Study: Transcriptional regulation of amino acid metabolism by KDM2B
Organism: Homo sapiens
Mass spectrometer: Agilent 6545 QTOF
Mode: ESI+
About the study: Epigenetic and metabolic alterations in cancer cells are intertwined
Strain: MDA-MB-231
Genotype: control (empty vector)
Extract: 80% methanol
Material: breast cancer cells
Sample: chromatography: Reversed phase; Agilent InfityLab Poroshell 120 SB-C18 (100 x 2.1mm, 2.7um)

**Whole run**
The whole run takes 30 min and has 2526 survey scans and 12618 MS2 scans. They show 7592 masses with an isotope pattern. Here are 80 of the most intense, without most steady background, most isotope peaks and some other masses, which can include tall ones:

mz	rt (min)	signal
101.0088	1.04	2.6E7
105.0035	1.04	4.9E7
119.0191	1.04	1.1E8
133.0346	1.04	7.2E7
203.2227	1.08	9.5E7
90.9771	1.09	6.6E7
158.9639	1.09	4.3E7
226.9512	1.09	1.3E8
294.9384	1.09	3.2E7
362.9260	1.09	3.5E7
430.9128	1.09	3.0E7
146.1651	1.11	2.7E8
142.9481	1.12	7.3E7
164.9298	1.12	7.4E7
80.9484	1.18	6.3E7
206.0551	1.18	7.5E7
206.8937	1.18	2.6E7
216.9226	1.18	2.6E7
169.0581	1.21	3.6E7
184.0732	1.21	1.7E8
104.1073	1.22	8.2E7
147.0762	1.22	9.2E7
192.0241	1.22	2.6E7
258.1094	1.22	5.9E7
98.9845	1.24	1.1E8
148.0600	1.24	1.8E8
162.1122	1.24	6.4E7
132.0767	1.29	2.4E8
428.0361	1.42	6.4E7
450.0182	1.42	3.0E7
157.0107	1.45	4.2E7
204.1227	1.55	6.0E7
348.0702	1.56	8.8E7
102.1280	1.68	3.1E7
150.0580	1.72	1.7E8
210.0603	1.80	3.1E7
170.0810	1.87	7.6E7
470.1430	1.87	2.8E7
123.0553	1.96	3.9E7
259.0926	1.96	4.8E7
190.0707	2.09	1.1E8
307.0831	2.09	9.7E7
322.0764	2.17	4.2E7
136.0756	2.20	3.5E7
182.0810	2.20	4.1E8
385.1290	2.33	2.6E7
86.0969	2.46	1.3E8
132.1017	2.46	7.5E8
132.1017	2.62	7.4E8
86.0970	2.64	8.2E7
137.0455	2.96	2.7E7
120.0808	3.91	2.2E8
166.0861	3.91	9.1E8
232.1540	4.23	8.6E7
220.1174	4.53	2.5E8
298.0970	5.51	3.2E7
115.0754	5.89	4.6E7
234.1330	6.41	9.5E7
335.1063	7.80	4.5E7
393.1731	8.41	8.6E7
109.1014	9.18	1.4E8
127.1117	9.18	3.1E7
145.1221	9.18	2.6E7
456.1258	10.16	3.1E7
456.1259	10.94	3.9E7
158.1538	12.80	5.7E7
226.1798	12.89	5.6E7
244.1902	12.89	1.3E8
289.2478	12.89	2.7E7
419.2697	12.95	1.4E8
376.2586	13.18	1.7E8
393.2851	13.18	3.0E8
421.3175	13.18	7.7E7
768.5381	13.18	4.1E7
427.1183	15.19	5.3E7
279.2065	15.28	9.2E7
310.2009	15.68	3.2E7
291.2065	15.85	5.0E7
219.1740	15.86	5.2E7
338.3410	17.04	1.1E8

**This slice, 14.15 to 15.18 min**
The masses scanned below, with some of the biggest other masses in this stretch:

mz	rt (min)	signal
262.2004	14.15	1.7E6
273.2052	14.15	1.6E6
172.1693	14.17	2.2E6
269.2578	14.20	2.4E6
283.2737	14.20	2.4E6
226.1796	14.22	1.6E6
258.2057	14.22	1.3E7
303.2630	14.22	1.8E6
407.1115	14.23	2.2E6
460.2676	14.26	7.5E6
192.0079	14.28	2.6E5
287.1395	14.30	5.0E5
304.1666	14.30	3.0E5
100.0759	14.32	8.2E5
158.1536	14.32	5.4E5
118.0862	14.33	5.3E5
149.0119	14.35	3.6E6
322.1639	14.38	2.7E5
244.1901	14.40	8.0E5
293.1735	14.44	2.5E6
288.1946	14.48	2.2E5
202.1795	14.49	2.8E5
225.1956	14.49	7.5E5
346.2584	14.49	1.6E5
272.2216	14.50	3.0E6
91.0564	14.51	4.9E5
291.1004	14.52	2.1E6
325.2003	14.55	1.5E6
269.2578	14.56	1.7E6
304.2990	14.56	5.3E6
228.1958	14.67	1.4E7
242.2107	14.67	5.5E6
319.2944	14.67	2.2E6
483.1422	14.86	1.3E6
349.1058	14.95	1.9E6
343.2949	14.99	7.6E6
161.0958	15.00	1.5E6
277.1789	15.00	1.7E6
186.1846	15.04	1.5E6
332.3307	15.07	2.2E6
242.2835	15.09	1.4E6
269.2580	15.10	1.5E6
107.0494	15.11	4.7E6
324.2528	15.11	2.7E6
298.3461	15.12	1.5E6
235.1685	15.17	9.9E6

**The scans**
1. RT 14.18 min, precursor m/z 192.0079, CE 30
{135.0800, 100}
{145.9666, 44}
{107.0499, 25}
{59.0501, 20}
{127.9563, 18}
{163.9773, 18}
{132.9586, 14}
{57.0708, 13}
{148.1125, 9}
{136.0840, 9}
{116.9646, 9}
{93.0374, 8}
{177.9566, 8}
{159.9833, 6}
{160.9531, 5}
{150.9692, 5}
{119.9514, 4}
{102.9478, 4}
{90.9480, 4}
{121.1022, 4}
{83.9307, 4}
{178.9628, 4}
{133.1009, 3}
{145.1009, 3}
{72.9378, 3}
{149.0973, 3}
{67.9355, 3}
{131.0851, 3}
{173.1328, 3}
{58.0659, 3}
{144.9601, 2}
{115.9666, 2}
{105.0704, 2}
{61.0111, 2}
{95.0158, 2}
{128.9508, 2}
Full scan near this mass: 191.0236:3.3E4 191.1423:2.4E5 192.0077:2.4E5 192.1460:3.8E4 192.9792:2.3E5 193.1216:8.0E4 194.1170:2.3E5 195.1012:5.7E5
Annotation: Reads as inorganic or metal-containing ion. Estimated probability 0.80.

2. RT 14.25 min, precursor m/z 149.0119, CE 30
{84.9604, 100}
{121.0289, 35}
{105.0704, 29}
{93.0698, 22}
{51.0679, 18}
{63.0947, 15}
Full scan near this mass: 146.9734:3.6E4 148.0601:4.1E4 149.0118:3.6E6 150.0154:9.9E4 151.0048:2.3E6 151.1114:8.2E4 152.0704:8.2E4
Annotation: No annotation.

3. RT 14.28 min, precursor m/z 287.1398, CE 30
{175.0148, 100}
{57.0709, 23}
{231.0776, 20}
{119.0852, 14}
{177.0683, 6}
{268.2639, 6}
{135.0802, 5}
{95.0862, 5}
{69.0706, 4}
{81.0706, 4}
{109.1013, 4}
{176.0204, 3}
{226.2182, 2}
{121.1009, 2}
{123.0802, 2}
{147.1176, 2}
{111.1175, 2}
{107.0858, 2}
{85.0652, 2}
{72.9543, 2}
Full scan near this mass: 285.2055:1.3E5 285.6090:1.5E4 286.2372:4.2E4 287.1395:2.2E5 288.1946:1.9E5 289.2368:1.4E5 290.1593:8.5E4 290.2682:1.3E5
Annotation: Best ion formula, uncertain: C14H24O4P+. Another ion of the same compound would help confirm this.

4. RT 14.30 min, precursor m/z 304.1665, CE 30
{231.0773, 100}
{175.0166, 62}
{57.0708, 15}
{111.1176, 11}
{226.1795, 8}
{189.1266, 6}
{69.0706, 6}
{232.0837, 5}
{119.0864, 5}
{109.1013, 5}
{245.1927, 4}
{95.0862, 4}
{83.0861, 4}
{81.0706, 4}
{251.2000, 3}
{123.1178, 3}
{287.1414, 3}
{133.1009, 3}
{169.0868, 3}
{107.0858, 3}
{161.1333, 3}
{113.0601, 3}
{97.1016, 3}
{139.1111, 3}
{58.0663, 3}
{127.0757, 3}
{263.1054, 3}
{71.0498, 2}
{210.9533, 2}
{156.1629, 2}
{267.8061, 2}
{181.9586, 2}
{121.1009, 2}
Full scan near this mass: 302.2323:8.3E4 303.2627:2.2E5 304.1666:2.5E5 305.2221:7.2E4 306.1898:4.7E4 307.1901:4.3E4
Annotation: Ion formula C14H27NO4P+; adduct and structure open. A better scan would help confirm this.

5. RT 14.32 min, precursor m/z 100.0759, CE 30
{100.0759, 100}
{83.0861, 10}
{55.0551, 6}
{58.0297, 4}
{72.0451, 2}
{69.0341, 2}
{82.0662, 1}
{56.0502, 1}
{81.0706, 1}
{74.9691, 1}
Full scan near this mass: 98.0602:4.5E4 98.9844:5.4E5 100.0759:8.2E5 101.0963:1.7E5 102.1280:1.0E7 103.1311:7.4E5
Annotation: Best ion formula, uncertain: C5H10NO+. Estimated probability 0.85.
Annotated peaks:
  55.0551 C4H7+
  56.0502 C3H6N+
  58.0297 C2H4NO+
  69.0341 C4H5O+
  72.0451 C3H6NO+
  82.0662 C5H8N+
  100.0759 C5H10NO+ (precursor)

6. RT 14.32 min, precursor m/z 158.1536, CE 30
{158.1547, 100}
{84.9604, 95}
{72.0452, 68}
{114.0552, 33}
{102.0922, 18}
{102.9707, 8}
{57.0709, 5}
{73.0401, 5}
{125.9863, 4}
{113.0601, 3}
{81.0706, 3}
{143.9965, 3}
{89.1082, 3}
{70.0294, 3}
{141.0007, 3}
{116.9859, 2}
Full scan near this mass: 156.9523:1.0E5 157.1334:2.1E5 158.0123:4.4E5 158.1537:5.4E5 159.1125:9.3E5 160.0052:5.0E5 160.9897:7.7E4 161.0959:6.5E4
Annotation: C9H20NO+; most likely C9H19NO as [M+H]+. No structure assigned.

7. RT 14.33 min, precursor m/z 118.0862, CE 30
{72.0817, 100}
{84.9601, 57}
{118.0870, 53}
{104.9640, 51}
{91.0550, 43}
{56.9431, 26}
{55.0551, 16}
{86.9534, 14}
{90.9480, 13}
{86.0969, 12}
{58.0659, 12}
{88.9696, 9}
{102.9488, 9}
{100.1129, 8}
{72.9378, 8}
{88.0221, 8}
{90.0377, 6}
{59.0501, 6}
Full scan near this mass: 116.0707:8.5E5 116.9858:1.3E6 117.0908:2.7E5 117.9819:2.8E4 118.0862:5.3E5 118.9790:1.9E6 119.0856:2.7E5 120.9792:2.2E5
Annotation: Ion formula C5H12NO2+; adduct and structure open. Much of the strong signal is not assigned to this ion.

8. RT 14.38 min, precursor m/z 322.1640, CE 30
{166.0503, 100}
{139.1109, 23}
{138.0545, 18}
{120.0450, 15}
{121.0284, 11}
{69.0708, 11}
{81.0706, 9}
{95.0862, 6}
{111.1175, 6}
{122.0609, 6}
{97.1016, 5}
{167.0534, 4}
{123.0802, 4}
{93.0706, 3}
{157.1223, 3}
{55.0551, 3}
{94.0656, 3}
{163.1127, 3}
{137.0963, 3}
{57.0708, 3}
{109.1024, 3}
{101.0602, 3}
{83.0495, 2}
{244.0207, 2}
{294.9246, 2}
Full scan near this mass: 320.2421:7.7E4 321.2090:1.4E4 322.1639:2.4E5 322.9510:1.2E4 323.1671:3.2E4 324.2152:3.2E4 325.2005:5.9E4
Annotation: Ion formula C17H24NO5+; adduct and structure open. Estimated probability 0.94.
Annotated peaks:
  69.0708 C5H9+
  81.0706 C6H9+
  95.0862 C7H11+
  97.1016 C7H13+
  111.1175 C8H15+
  120.0450 C7H6NO+
  121.0284 C7H5O2+
  122.0609 C7H8NO+
  138.0545 C7H8NO2+
  166.0503 C8H8NO3+

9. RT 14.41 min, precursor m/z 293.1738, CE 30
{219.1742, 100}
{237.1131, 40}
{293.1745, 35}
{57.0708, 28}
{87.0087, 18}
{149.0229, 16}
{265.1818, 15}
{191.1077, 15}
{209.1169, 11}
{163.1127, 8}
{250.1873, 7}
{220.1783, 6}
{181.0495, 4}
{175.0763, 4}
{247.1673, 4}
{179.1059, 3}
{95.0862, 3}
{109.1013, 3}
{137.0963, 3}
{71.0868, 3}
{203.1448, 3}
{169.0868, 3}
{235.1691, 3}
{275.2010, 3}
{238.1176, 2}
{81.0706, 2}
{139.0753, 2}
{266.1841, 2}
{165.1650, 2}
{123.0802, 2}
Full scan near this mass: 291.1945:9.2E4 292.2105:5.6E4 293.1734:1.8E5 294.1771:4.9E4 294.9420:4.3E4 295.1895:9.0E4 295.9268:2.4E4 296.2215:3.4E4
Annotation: C17H25O4+; most likely C17H24O4 as [M+H]+. No structure assigned. Estimated probability 0.93.
Annotated peaks:
  57.0708 C4H9+
  87.0087 C3H3O3+
  149.0229 C8H5O3+
  163.1127 C11H15O+
  181.0495 C9H9O4+
  191.1077 C12H15O2+
  219.1742 C15H23O+
  237.1131 C13H17O4+
  293.1745 C17H25O4+ (precursor)
Candidates for C17H24O4 [M+H]+, with the chance of each:
  3-(3,5-ditert-butyl-4-hydroxyphenyl)-2-oxopropanoic acid, CC(C)(C)c1cc(CC(=O)C(=O)O)cc(C(C)(C)C)c1O: 0.48
  something else: 0.52

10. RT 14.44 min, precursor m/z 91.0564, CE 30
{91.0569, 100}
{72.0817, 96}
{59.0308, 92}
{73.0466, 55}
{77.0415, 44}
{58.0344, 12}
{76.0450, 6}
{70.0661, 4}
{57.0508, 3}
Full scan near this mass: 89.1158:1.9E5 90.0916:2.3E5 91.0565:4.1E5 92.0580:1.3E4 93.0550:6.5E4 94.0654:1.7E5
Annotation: Precursor loses H2O to 73.0466, CH4O to 59.0308.

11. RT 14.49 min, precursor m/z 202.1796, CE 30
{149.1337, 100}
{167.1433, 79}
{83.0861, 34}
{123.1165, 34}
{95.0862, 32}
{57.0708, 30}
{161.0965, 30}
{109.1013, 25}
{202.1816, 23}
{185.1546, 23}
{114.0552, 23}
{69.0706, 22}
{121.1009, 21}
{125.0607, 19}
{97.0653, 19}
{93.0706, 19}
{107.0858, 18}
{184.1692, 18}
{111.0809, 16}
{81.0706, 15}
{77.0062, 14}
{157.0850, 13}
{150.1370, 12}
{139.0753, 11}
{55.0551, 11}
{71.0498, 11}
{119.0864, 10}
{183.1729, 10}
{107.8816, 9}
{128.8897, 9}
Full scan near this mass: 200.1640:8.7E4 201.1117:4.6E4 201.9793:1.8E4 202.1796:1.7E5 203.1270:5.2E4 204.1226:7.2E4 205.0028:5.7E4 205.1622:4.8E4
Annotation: C11H24NO2+; most likely C11H20O2 as [M+NH4]+. No structure assigned. Estimated probability 0.94.
Annotated peaks:
  55.0551 C4H7+
  57.0708 C4H9+
  69.0706 C5H9+
  71.0498 C4H7O+
  81.0706 C6H9+
  83.0861 C6H11+
  93.0706 C7H9+
  95.0862 C7H11+
  97.0653 C6H9O+
  107.0858 C8H11+
  109.1013 C8H13+
  111.0809 C7H11O+
  121.1009 C9H13+
  123.1165 C9H15+
  149.1337 C11H17+
  167.1433 C11H19O+
  184.1692 C11H22NO+
  185.1546 C11H21O2+
  202.1816 C11H24NO2+ (precursor)
Candidates for C11H20O2 [M+NH4]+, with the chance of each:
  CCCCCCC1(C)CCC(=O)O1: 0.08
  gamma-Undecalactone, CCCCCCCC1CCC(=O)O1: 0.06
  5-Hexyl-4-methyldihydrofuran-2(3H)-one, CCCCCCC1OC(=O)CC1C: 0.04
  something else: 0.82

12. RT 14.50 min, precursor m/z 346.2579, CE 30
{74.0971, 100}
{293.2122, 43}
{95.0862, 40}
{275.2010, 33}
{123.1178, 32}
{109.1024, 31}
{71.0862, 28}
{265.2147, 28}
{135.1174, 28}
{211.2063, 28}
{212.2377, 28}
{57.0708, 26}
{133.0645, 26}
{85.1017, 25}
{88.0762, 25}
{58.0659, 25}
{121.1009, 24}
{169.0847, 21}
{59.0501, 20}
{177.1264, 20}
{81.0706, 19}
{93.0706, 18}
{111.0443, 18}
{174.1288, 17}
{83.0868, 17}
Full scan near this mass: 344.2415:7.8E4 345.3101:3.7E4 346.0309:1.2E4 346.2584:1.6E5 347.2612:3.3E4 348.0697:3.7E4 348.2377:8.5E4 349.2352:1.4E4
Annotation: Best ion formula, uncertain: C18H36NO5+. Estimated probability 0.87.
Annotated peaks:
  57.0708 C4H9+
  58.0659 C3H8N+
  59.0501 C3H7O+
  71.0862 C5H11+
  74.0971 C4H12N+
  81.0706 C6H9+
  83.0868 C6H11+
  85.1017 C6H13+
  88.0762 C4H10NO+
  93.0706 C7H9+
  95.0862 C7H11+
  109.1024 C8H13+
  111.0443 C6H7O2+
  121.1009 C9H13+
  123.1178 C9H15+
  133.0645 C9H9O+
  135.1174 C10H15+
  174.1288 C12H16N+
  211.2063 C14H27O+
  212.2377 C14H30N+
  275.2010 C18H27O2+
  293.2122 C18H29O3+

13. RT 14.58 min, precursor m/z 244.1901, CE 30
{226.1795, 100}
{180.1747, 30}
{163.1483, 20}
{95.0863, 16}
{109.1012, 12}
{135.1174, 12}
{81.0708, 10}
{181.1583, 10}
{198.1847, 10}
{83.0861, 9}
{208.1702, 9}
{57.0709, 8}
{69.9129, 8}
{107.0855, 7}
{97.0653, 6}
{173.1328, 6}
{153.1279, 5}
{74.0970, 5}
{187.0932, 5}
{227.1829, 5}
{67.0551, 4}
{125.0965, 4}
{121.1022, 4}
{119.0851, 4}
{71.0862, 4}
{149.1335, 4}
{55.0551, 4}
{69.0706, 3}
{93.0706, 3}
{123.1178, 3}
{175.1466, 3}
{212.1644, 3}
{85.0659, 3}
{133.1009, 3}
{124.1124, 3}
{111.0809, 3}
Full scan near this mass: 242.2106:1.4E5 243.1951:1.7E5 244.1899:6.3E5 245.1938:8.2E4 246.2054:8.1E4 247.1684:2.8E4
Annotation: C13H26NO3+; most likely C13H25NO3 as [M+H]+. No structure assigned.

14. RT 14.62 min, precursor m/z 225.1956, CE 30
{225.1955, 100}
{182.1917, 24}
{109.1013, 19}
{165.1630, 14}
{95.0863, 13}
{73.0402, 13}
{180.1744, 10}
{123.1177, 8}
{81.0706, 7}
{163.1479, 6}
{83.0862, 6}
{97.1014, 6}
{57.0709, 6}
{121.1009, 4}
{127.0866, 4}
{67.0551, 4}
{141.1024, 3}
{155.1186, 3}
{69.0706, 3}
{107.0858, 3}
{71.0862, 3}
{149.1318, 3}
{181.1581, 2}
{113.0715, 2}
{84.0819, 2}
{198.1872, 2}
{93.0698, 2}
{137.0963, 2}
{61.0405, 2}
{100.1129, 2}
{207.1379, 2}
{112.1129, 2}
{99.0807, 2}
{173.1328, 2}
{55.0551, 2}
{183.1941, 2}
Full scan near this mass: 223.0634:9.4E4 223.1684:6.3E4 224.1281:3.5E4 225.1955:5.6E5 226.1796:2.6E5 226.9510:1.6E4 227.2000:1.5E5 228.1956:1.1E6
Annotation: Best ion formula, uncertain: C13H25N2O+. The call may need more than this one scan. Estimated probability 0.83.
Annotated peaks:
  55.0551 C4H7+
  57.0709 C4H9+
  67.0551 C5H7+
  69.0706 C5H9+
  71.0862 C5H11+
  73.0402 C2H5N2O+
  81.0706 C6H9+
  83.0862 C6H11+
  84.0819 C5H10N+
  93.0698 C7H9+
  95.0863 C7H11+
  97.1014 C7H13+
  99.0807 C6H11O+
  100.1129 C6H14N+
  107.0858 C8H11+
  109.1013 C8H13+
  112.1129 C7H14N+
  113.0715 C5H9N2O+
  121.1009 C9H13+
  123.1177 C9H15+
  127.0866 C6H11N2O+
  137.0963 C9H13O+
  141.1024 C7H13N2O+
  155.1186 C8H15N2O+
  163.1479 C12H19+
  180.1744 C12H22N+
  182.1917 C12H24N+
  225.1955 C13H25N2O+ (precursor)

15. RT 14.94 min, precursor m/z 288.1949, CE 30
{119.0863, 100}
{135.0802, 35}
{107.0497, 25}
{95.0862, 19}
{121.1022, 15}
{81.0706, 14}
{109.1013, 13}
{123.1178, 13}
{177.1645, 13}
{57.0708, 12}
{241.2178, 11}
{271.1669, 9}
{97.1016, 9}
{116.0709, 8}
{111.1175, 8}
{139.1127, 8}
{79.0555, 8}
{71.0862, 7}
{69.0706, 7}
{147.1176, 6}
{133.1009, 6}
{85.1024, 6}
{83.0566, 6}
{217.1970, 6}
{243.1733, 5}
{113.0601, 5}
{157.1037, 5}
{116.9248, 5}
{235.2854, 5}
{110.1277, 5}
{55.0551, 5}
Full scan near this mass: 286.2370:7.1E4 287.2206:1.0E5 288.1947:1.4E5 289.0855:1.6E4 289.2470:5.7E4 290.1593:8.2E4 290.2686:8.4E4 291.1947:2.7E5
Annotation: C18H26NO2+; most likely C18H22O2 as [M+NH4]+. No structure assigned. Estimated probability 0.94.
Annotated peaks:
  55.0551 C4H7+
  57.0708 C4H9+
  69.0706 C5H9+
  71.0862 C5H11+
  81.0706 C6H9+
  85.1024 C6H13+
  95.0862 C7H11+
  97.1016 C7H13+
  107.0497 C7H7O+
  109.1013 C8H13+
  111.1175 C8H15+
  113.0601 C6H9O2+
  119.0863 C9H11+
  121.1022 C9H13+
  123.1178 C9H15+
  133.1009 C10H13+
  135.0802 C9H11O+
  139.1127 C9H15O+
  147.1176 C11H15+
  177.1645 C13H21+
Candidates for C18H22O2 [M+NH4]+, with the chance of each:
  Dicumyl peroxide, CC(C)(OOC(C)(C)c1ccccc1)c1ccccc1: 0.16
  something else: 0.84

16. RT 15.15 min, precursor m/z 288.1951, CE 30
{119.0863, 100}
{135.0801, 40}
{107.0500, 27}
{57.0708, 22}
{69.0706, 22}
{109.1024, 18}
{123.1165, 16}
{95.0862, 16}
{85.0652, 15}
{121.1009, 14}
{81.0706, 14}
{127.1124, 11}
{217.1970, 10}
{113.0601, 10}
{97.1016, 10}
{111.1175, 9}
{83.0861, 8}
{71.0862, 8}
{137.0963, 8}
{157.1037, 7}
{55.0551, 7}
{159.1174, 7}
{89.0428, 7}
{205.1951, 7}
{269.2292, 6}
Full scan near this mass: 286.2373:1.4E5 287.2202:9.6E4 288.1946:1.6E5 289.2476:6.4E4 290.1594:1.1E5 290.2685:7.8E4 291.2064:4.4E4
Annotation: C18H26NO2+; most likely C18H22O2 as [M+NH4]+. No structure assigned. Estimated probability 0.96.
Annotated peaks:
  55.0551 C4H7+
  57.0708 C4H9+
  69.0706 C5H9+
  71.0862 C5H11+
  81.0706 C6H9+
  83.0861 C6H11+
  85.0652 C5H9O+
  95.0862 C7H11+
  97.1016 C7H13+
  107.0500 C7H7O+
  109.1024 C8H13+
  111.1175 C8H15+
  113.0601 C6H9O2+
  119.0863 C9H11+
  121.1009 C9H13+
  123.1165 C9H15+
  127.1124 C8H15O+
  135.0801 C9H11O+
  137.0963 C9H13O+
  159.1174 C12H15+
  205.1951 C15H25+
Candidates for C18H22O2 [M+NH4]+, with the chance of each:
  Dicumyl peroxide, CC(C)(OOC(C)(C)c1ccccc1)c1ccccc1: 0.16
  something else: 0.84

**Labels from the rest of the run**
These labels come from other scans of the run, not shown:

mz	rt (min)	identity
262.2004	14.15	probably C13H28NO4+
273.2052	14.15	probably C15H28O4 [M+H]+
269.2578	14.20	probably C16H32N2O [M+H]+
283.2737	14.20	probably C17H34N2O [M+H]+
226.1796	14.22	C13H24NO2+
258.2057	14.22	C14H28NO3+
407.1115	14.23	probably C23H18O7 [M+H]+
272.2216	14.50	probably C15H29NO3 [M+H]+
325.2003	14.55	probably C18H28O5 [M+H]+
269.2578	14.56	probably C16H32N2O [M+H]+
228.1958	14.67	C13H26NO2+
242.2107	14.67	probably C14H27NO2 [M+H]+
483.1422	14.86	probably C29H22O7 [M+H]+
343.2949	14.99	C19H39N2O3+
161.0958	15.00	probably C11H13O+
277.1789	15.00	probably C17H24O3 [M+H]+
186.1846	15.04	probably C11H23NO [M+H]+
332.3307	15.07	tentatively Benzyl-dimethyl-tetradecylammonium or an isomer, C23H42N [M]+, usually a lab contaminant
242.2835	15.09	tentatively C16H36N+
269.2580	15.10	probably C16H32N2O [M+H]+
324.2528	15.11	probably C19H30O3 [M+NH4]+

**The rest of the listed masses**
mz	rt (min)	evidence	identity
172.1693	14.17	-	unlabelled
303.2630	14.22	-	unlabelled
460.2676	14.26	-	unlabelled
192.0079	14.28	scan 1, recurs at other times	probably an inorganic or metal-containing ion (perhaps background, or a peak's tail)
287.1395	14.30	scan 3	tentatively C14H24O4P+
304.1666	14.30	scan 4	probably C14H27NO4P+
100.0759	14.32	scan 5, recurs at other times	tentatively C5H10NO+ (perhaps background, or a peak's tail)
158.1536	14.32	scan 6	probably C9H19NO [M+H]+
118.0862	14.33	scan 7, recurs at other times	probably C5H12NO2+ (the spectrum may be mixed) (perhaps background, or a peak's tail)
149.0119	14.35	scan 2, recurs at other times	unlabelled (perhaps background, or a peak's tail)
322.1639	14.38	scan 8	C17H24NO5+
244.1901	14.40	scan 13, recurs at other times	probably C13H25NO3 [M+H]+ (perhaps background, or a peak's tail)
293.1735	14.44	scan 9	probably C17H24O4 [M+H]+
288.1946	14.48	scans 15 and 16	probably C18H22O2 [M+NH4]+
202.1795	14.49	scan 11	probably C11H20O2 [M+NH4]+
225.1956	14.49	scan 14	tentatively C13H25N2O+
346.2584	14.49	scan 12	tentatively C18H36NO5+
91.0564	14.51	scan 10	unlabelled
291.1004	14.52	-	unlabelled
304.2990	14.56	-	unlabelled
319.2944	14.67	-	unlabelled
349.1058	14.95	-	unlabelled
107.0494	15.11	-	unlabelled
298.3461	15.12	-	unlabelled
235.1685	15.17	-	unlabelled